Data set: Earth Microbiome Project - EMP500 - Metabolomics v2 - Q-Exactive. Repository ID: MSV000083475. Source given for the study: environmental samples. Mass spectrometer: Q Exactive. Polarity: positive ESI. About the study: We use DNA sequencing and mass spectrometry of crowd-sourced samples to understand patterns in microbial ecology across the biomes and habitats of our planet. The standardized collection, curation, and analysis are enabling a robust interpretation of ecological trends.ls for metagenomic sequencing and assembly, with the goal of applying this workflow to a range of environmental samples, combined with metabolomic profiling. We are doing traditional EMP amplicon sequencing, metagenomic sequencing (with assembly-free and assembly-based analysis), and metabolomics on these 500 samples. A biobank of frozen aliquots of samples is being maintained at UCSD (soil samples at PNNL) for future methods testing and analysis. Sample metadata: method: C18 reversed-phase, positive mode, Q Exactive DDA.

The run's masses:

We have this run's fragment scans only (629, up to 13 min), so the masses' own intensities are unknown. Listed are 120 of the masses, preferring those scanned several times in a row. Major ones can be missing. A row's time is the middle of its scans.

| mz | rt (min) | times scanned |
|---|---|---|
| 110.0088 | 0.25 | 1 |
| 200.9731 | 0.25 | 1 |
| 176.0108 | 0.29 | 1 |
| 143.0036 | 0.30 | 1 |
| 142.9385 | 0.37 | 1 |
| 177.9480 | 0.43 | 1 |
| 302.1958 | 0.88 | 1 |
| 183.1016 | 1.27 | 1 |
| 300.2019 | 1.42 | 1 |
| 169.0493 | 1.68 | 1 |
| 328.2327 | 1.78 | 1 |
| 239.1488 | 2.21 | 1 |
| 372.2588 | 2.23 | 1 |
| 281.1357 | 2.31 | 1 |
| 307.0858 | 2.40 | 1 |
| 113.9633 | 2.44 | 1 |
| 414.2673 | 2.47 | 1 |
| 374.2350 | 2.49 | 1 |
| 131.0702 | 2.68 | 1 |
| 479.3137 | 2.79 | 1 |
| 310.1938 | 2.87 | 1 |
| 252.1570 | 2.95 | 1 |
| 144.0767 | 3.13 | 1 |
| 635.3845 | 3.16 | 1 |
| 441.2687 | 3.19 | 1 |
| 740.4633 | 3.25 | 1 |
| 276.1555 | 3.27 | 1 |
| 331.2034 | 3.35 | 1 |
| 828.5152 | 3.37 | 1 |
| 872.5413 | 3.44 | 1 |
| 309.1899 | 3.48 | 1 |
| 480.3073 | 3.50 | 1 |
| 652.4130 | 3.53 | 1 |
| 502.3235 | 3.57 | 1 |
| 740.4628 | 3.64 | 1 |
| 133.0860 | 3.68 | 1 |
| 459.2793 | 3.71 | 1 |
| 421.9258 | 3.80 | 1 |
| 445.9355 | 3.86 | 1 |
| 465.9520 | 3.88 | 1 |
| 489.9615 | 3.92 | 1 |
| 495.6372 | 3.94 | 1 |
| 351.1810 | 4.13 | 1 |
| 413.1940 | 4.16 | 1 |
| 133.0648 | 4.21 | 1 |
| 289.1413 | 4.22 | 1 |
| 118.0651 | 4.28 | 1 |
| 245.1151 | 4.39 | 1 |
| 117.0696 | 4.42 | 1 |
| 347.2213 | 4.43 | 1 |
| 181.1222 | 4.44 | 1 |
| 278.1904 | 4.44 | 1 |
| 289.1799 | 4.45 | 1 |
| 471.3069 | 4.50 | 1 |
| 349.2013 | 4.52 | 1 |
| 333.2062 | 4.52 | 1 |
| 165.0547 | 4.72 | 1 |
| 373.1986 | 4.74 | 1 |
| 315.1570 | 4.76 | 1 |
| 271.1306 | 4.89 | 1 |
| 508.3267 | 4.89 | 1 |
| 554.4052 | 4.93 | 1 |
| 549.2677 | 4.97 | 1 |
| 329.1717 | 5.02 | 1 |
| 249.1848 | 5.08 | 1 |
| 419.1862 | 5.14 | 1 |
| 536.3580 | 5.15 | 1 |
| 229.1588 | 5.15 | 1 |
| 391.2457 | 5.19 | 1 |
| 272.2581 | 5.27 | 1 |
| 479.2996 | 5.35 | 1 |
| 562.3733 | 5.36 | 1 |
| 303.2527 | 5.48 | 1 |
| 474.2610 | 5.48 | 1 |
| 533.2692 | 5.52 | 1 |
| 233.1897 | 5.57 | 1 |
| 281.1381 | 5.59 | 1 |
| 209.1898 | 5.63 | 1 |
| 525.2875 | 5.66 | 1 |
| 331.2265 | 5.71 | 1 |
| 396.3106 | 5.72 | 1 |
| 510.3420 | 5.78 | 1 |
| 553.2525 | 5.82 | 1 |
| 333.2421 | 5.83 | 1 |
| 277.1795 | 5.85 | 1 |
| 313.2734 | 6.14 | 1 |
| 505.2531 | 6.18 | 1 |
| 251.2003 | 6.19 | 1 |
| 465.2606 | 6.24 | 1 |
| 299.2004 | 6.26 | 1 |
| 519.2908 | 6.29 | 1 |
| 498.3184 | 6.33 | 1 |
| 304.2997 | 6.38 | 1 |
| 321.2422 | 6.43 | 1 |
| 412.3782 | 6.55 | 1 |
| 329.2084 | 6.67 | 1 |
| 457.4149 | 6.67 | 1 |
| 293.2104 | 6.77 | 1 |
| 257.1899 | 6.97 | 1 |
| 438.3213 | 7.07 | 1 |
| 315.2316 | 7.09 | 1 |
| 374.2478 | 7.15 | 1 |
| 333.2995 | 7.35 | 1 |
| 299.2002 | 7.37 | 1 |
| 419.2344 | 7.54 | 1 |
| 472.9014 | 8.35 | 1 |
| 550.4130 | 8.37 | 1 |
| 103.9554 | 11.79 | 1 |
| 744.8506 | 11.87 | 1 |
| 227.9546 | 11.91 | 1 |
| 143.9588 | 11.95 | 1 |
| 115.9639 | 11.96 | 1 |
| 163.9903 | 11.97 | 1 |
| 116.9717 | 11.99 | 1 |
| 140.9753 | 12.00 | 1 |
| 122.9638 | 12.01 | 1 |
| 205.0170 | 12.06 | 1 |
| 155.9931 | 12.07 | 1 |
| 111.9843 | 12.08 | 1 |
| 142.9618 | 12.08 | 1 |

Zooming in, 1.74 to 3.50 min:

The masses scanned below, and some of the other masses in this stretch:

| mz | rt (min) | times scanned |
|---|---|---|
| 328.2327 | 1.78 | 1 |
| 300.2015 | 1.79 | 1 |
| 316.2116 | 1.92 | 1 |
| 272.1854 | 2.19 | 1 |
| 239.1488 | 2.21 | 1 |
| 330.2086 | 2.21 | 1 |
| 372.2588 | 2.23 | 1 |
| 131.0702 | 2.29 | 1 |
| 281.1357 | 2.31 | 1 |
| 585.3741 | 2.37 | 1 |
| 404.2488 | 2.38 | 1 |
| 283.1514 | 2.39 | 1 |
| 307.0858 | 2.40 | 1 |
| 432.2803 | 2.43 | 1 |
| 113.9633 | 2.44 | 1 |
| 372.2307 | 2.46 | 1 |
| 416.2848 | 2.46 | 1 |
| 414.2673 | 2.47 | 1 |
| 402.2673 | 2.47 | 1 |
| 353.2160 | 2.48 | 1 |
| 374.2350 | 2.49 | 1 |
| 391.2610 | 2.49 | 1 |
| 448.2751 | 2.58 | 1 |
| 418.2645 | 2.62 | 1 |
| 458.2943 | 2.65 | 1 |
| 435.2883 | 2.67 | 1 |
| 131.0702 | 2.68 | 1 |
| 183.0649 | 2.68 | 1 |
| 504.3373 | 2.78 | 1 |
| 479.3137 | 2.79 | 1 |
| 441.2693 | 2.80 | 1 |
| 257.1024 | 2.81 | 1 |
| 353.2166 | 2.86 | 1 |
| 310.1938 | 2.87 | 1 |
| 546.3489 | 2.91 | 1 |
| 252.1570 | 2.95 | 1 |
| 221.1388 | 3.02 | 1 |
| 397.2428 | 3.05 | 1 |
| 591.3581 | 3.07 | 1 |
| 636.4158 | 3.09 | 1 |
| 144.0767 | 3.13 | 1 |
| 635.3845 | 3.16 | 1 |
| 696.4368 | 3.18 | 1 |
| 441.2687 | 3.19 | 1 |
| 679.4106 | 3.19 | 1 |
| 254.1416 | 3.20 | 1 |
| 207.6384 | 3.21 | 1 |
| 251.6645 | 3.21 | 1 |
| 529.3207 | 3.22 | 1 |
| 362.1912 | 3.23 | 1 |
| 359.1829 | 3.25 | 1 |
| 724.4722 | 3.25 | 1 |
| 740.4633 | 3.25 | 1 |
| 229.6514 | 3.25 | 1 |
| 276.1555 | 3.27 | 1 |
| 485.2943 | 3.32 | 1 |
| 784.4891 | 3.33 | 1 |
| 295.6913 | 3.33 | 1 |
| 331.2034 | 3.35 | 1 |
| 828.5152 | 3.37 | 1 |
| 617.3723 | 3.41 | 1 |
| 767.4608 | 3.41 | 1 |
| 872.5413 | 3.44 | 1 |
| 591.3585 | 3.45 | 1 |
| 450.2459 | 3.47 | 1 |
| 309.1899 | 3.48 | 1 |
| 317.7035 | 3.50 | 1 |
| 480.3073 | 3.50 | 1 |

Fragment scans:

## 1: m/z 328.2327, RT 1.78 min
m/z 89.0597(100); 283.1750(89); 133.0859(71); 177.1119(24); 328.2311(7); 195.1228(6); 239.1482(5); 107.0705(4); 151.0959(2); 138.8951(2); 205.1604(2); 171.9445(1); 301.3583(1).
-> Tentatively CCOCCOCCOCCOCCOCCOCCO (C14H30O7, [M+NH4]+). Class: Organooxygen compounds.
Chance of each structure for C14H30O7 [M+NH4]+:
  CCOCCOCCOCCOCCOCCOCCO 0.63
  not listed 0.37

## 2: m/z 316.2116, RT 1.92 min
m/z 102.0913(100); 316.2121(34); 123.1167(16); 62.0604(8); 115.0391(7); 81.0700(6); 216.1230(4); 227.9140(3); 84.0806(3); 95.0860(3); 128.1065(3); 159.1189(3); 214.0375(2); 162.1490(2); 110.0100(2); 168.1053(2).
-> Ion C16H30NO5+, likely [M+H]+ of C16H29NO5; structure open. Class: Fatty Acyls.
Chance of each structure for C16H29NO5 [M+H]+:
  COC(=O)CCC(=O)OCCN1C(C)(C)CC(O)CC1(C)C 0.11
  CC1(C)CC(OC(=O)CCCC(=O)O)CC(C)(C)N1CCO (in silico) 0.03
  COC(=O)CCC(=O)OC1CC(C)(C)N(CCO)C(C)(C)C1 (in silico) 0.03
  not listed 0.83

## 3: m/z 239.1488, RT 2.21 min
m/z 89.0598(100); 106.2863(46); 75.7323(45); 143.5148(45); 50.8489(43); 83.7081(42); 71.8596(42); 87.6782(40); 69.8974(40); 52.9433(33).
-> Tentatively pentaethylene glycol, OCCOCCOCCOCCOCCO (C10H22O6, [M+H]+). Much of the strong signal is not assigned to this ion.

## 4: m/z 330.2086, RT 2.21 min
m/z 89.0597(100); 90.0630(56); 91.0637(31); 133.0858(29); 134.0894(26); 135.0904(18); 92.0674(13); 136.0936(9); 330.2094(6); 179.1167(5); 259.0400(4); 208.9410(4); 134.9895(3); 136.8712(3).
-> Fragments with one fitting formula: 133.0858 C6H13O3+, 89.0597 C4H9O2+. Often a marker: 133.0858 (polyethylene glycol unit), 89.0597 (polyethylene glycol unit); isomers are possible.

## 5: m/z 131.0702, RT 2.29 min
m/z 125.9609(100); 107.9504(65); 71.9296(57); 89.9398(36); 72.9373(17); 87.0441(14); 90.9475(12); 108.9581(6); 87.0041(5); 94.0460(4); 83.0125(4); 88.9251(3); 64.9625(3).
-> Likely inorganic or metal-containing ion.

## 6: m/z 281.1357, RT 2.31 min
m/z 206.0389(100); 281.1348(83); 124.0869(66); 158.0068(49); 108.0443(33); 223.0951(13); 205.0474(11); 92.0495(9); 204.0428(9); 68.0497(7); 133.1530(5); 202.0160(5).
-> Ion formula probably C13H22NaO5+. A better scan would help confirm this.

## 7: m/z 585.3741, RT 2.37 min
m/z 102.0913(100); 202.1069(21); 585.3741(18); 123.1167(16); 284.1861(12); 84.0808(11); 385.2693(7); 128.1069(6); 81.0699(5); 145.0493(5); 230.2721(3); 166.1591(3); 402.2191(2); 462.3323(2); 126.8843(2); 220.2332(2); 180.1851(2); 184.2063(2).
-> Ion formula probably C30H53N2O9+.
Chance of each structure for C30H52N2O9 [M+H]+:
  CC1(C)CC(OC(=O)CCC(=O)OC2CC(C)(C)N(CCOC(=O)CCC(=O)O)C(C)(C)C2)CC(C)(C)N1CCO (in silico) 0.10
  not listed 0.90

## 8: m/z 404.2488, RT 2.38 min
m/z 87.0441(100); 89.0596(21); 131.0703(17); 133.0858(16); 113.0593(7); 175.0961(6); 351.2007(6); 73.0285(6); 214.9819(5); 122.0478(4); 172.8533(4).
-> Ion formula probably C16H38NO10+. Another ion of the same compound would help confirm this.

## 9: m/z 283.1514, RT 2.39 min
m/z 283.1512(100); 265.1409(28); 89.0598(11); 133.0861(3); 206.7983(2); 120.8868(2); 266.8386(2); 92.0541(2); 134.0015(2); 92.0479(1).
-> Ion C13H24NaO5+, likely [M+Na]+ of C13H24O5; structure open.

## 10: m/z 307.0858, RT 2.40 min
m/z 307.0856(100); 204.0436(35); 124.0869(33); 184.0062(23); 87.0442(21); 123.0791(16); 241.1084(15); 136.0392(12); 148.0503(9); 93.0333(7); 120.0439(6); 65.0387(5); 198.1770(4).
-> [M+H]+ of C13H14N4O3S, probably Cc1cc(C)nc(NS(=O)(=O)c2ccc(NC=O)cc2)n1. Class: Benzene and substituted derivatives.
Chance of each structure for C13H14N4O3S [M+H]+:
  Cc1cc(C)nc(NS(=O)(=O)c2ccc(NC=O)cc2)n1 0.72
  not listed 0.28

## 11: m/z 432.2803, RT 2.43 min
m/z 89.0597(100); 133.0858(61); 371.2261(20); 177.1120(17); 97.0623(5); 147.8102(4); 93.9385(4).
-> [M+NH4]+ of C18H38O10, probably Nonaethylene glycol, OCCOCCOCCOCCOCCOCCOCCOCCOCCO. Class: Organooxygen compounds.
Chance of each structure for C18H38O10 [M+NH4]+:
  Nonaethylene glycol, OCCOCCOCCOCCOCCOCCOCCOCCOCCO 0.86
  not listed 0.14

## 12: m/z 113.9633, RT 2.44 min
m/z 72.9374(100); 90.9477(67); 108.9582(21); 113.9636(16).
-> Likely iron adduct ion: FeC2H4NO+.

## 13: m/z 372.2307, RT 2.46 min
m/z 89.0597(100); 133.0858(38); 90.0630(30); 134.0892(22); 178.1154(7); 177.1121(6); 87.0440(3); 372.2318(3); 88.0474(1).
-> [M+H]+ of C16H34O9, probably Octaethylene glycol, OCCOCCOCCOCCOCCOCCOCCOCCO. Class: Organooxygen compounds. What was isolated is the M+1 isotope of that ion.

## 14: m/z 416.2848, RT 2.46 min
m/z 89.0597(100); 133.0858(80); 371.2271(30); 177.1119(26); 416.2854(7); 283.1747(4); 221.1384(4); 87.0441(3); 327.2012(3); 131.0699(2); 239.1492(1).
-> Ion C18H42NO9+, likely [M+NH4]+ of C18H38O9; structure open. Class: Organooxygen compounds.
Chance of each structure for C18H38O9 [M+NH4]+:
  3,6,9,12,15,18,21,24-octaoxahexacosan-1-ol, CCOCCOCCOCCOCCOCCOCCOCCOCCO 0.41
  not listed 0.59

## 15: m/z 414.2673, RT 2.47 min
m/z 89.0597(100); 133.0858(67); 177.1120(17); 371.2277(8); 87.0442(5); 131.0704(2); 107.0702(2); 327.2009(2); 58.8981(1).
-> Fragments with one fitting formula: 133.0858 C6H13O3+, 89.0597 C4H9O2+. Often a marker: 133.0858 (polyethylene glycol unit), 89.0597 (polyethylene glycol unit); isomers are possible.

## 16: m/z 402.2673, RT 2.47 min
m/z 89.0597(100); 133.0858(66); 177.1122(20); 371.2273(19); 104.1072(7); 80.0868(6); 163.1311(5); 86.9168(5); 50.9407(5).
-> Fragments with one fitting formula: 133.0858 C6H13O3+, 104.1072 C5H14NO+, 89.0597 C4H9O2+. Often a marker: 133.0858 (polyethylene glycol unit), 89.0597 (polyethylene glycol unit); isomers are possible.

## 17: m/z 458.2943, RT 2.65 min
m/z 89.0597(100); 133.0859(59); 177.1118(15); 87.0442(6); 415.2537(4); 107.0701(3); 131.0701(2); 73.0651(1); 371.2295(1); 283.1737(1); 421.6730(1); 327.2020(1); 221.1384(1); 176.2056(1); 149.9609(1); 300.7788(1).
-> Ion C20H44NO10+, likely [M+NH4]+ of C20H40O10; structure open. Class: Organooxygen compounds.
Chance of each structure:
  1,4,7,10,13,16,19,22,25,28-decaoxacyclotriacontane, C1COCCOCCOCCOCCOCCOCCOCCOCCOCCO1 as [M+NH4]+ 0.15
  NCCOCCOCCOCCOCCOCCOCCOCCOCCOCCO as [M+H]+ 0.11
  C=COCCOCCOCCOCCOCCOCCOCCOCCOCCO as [M+NH4]+ (in silico) 0.08
  not listed 0.66

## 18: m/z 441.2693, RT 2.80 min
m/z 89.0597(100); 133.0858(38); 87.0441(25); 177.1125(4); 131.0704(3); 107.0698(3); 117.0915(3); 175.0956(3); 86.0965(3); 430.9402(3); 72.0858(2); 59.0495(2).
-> Ion formula C20H41O10+; adduct and structure open. Class: Organooxygen compounds.
Chance of each structure:
  decaethylene glycol, OCCOCCOCCOCCOCCOCCOCCOCCOCCOCCO as [M+H-H2O]+ 0.20
  CCOCCOCCOCCOCCOCCOCCOCCOCCC(=O)OC as [M+H]+ 0.10
  C=COCCOCCOCCOCCOCCOCCOCCOCCOCCO as [M+H]+ (in silico) 0.07
  1,4,7,10,13,16,19,22,25,28-decaoxacyclotriacontane, C1COCCOCCOCCOCCOCCOCCOCCOCCOCCO1 as [M+H]+ 0.05
  not listed 0.58

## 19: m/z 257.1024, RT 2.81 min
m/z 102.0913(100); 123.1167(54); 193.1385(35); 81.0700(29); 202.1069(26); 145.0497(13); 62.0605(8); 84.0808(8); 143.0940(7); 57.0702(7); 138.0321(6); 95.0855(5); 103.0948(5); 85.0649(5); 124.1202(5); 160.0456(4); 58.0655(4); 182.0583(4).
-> Neutral losses: C6H8O6 to 81.0700. Fragments with one fitting formula: 145.0497 C6H9O4+, 123.1167 C9H15+, 102.0913 C5H12NO+, 81.0700 C6H9+, 62.0605 C2H8NO+.

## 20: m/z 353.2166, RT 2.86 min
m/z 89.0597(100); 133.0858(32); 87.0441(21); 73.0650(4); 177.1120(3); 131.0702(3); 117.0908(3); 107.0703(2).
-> Ion formula C16H33O8+; adduct and structure open.
Chance of each structure:
  Octaethylene glycol, OCCOCCOCCOCCOCCOCCOCCOCCO as [M+H-H2O]+ 0.40
  1,4,7,10,13,16,19,22-octaoxacyclotetracosane, C1COCCOCCOCCOCCOCCOCCOCCO1 as [M+H]+ 0.39
  not listed 0.21

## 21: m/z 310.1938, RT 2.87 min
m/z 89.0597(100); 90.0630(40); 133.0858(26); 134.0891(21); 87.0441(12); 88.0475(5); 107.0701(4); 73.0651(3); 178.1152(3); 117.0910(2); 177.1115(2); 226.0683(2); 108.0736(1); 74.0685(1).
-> Fragments with one fitting formula: 89.0597 C4H9O2+, 87.0441 C4H7O2+. Often a marker: 89.0597 (polyethylene glycol unit); isomers are possible.

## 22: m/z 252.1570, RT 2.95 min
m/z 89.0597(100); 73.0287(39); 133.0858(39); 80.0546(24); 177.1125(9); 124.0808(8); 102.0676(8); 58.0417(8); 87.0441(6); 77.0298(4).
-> Candidate ion formulas, none certain: C12H23NNaO3+, score 0.11. Fragments with one fitting formula: 133.0858 C6H13O3+, 89.0597 C4H9O2+, 87.0441 C4H7O2+, 73.0287 C3H5O2+. Often a marker: 133.0858 (polyethylene glycol unit), 89.0597 (polyethylene glycol unit); isomers are possible.

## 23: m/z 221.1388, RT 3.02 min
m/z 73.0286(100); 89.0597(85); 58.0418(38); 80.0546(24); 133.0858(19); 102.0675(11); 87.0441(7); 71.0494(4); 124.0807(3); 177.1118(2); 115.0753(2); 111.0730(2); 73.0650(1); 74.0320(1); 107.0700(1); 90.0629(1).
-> Tentatively 15-Crown-5, C1COCCOCCOCCOCCO1 (C10H20O5, [M+H]+). Class: Organooxygen compounds.
Chance of each structure:
  15-Crown-5, C1COCCOCCOCCOCCO1 as [M+H]+ 0.67
  pentaethylene glycol, OCCOCCOCCOCCOCCO as [M+H-H2O]+ 0.04
  not listed 0.29

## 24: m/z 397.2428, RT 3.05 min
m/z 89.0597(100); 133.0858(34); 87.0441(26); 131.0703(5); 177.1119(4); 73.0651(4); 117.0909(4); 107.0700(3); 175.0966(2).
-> Ion formula probably C18H37O9+.
Chance of each structure:
  Nonaethylene glycol, OCCOCCOCCOCCOCCOCCOCCOCCOCCO as [M+H-H2O]+ 0.29
  C=COCCOCCOCCOCCOCCOCCOCCOCCO as [M+H]+ 0.23
  1,4,7,10,13,16,19,22,25-nonaoxacycloheptacosane, C1COCCOCCOCCOCCOCCOCCOCCOCCO1 as [M+H]+ 0.11
  CCOCCOCCOCCOCCOCCOCCOCCC(=O)OC as [M+H]+ 0.06
  not listed 0.31

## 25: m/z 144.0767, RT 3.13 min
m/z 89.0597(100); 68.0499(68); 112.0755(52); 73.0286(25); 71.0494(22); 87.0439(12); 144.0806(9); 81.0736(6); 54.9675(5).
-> Ion formula C5H10N3O2+; adduct and structure open.

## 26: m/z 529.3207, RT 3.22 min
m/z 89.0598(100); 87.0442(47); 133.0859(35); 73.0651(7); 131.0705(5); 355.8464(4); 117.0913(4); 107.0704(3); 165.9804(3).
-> Ion formula C24H49O12+; adduct and structure open.
Chance of each structure:
  dodecaethylene glycol, OCCOCCOCCOCCOCCOCCOCCOCCOCCOCCOCCOCCO as [M+H-H2O]+ 0.25
  C=COCCOCCOCCOCCOCCOCCOCCOCCOCCOCCOCCO as [M+H]+ 0.23
  CCOCCOCCOCCOCCOCCOCCOCCOCCOCCOCCC(=O)OC as [M+H]+ 0.09
  18-Crown-6, C1COCCOCCOCCOCCOCCO1 as [2M+H]+ 0.04
  C1COCCOCCOCCOCCOCCOCCOCCOCCOCCOCCOCCO1 as [M+H]+ 0.03
  not listed 0.36

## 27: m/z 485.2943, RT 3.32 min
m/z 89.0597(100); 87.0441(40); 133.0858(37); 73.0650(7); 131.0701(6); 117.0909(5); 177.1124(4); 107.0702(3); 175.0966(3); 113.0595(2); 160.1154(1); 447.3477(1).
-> Ion formula C22H45O11+; adduct and structure open.

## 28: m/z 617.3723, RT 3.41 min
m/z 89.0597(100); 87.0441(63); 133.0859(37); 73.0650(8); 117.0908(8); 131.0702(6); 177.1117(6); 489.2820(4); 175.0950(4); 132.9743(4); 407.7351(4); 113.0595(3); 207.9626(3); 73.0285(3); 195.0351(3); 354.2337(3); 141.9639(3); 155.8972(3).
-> Fragments with one fitting formula: 133.0859 C6H13O3+, 117.0908 C6H13O2+, 89.0597 C4H9O2+, 87.0441 C4H7O2+, 73.0650 C4H9O+. Often a marker: 133.0859 (polyethylene glycol unit), 89.0597 (polyethylene glycol unit); isomers are possible.

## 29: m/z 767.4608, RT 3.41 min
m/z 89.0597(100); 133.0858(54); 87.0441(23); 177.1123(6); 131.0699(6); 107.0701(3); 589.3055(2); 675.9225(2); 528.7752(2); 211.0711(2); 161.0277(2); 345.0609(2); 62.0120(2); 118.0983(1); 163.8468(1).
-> [M+H]+ of C34H70O18, probably HO-PEG17-OH, OCCOCCOCCOCCOCCOCCOCCOCCOCCOCCOCCOCCOCCOCCOCCOCCOCCO. Class: Organooxygen compounds.
Chance of each structure for C34H70O18 [M+H]+:
  HO-PEG17-OH, OCCOCCOCCOCCOCCOCCOCCOCCOCCOCCOCCOCCOCCOCCOCCOCCOCCO 0.80
  not listed 0.20

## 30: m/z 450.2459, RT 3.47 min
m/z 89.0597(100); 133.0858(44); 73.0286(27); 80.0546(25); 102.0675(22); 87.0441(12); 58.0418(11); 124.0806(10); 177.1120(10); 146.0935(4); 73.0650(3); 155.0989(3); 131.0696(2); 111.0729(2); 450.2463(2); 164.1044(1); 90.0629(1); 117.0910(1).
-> Candidate ion formulas, none certain: C22H37NNaO7+, score 0.41. Fragments with one fitting formula: 133.0858 C6H13O3+, 89.0597 C4H9O2+, 87.0441 C4H7O2+, 73.0286 C3H5O2+. Often a marker: 133.0858 (polyethylene glycol unit), 89.0597 (polyethylene glycol unit); isomers are possible.

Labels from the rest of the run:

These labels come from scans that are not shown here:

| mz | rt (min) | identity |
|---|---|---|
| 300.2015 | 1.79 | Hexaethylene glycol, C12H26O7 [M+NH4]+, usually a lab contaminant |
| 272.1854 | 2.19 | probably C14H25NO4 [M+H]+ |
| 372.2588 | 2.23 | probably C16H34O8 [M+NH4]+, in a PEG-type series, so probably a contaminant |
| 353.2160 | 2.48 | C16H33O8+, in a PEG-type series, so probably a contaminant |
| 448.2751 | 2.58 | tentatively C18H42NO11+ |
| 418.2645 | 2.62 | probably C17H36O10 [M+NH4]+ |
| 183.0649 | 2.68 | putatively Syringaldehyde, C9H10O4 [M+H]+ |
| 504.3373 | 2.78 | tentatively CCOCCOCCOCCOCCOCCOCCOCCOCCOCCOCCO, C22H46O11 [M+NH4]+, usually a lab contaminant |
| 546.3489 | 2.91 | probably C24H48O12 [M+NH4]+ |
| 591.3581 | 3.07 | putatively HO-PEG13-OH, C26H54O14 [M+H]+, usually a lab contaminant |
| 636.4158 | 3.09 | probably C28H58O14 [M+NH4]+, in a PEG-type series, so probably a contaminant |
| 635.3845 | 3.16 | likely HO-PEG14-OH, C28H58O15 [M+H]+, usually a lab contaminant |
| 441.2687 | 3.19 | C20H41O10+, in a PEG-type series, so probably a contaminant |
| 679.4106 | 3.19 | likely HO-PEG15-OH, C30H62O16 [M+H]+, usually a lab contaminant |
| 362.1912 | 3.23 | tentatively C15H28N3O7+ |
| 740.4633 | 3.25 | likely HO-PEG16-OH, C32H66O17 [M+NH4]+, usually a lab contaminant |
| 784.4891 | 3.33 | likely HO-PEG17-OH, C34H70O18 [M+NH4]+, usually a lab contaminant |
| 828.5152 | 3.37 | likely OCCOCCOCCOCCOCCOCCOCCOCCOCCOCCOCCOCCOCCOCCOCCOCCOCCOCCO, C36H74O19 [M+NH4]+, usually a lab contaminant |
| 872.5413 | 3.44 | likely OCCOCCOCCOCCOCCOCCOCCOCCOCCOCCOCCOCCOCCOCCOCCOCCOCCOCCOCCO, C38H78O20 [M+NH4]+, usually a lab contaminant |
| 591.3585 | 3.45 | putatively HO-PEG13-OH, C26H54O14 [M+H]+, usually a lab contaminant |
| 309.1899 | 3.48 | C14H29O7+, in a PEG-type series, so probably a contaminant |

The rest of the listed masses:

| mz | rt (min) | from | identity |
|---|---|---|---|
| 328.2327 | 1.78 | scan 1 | tentatively CCOCCOCCOCCOCCOCCOCCO, C14H30O7 [M+NH4]+, usually a lab contaminant |
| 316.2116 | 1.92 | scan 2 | probably C16H29NO5 [M+H]+ |
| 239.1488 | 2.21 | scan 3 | tentatively pentaethylene glycol, C10H22O6 [M+H]+ (the spectrum may be mixed), usually a lab contaminant |
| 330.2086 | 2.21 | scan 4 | no label |
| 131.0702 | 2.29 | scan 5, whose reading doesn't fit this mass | no label |
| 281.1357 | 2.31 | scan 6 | tentatively C13H22NaO5+ |
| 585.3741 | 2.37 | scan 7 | tentatively C30H53N2O9+ |
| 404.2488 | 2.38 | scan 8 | tentatively C16H38NO10+ |
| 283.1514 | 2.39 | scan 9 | probably C13H24O5 [M+Na]+ |
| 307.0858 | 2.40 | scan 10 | likely Cc1cc(C)nc(NS(=O)(=O)c2ccc(NC=O)cc2)n1, C13H14N4O3S [M+H]+ |
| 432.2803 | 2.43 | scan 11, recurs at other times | likely Nonaethylene glycol, C18H38O10 [M+NH4]+, usually a lab contaminant (perhaps background, or a peak's tail) |
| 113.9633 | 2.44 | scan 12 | probably an iron adduct ion |
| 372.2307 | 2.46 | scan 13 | perhaps an isotope peak of C16H35O9+ |
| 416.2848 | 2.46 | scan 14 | probably C18H38O9 [M+NH4]+, in a PEG-type series, so probably a contaminant |
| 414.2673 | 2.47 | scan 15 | no label |
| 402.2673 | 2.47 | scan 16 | no label |
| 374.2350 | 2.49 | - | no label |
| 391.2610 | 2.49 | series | probably a PEG-type polymer or detergent, one of a series with steps of C2H4O |
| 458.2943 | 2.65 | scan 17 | probably C20H40O10 [M+NH4]+ |
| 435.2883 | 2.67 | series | probably a PEG-type polymer or detergent, one of a series with steps of C2H4O |
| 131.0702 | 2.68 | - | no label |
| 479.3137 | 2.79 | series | probably a PEG-type polymer or detergent, one of a series with steps of C2H4O |
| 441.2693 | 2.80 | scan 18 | C20H41O10+, in a PEG-type series, so probably a contaminant |
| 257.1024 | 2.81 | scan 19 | no label |
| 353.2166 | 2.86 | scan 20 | C16H33O8+, in a PEG-type series, so probably a contaminant |
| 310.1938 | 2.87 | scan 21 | no label |
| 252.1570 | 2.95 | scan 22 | no label |
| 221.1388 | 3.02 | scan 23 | tentatively 15-Crown-5, C10H20O5 [M+H]+, usually a lab contaminant |
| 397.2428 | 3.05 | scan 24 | tentatively C18H37O9+, in a PEG-type series, so probably a contaminant |
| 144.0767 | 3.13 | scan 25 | C5H10N3O2+ |
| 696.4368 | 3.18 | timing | probably [M+NH4]+ of the molecule that gives 679.4106 (likely HO-PEG15-OH), usually a lab contaminant |
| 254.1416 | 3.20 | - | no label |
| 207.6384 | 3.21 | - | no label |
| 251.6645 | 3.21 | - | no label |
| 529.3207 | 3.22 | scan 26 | C24H49O12+, in a PEG-type series, so probably a contaminant |
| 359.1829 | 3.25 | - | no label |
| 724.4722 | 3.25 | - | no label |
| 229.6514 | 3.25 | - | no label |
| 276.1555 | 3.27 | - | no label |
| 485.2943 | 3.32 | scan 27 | C22H45O11+, in a PEG-type series, so probably a contaminant |
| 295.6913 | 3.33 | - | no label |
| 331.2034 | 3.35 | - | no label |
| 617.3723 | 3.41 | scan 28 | no label |
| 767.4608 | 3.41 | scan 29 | likely HO-PEG17-OH, C34H70O18 [M+H]+, usually a lab contaminant |
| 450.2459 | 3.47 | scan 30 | no label |
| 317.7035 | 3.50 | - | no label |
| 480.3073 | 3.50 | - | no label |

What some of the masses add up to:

- At 3.19 min, 2 masses probably come from one molecule, likely HO-PEG15-OH (C30H62O16), usually a lab contaminant: 679.4106 [M+H]+ and 696.4368 [M+NH4]+.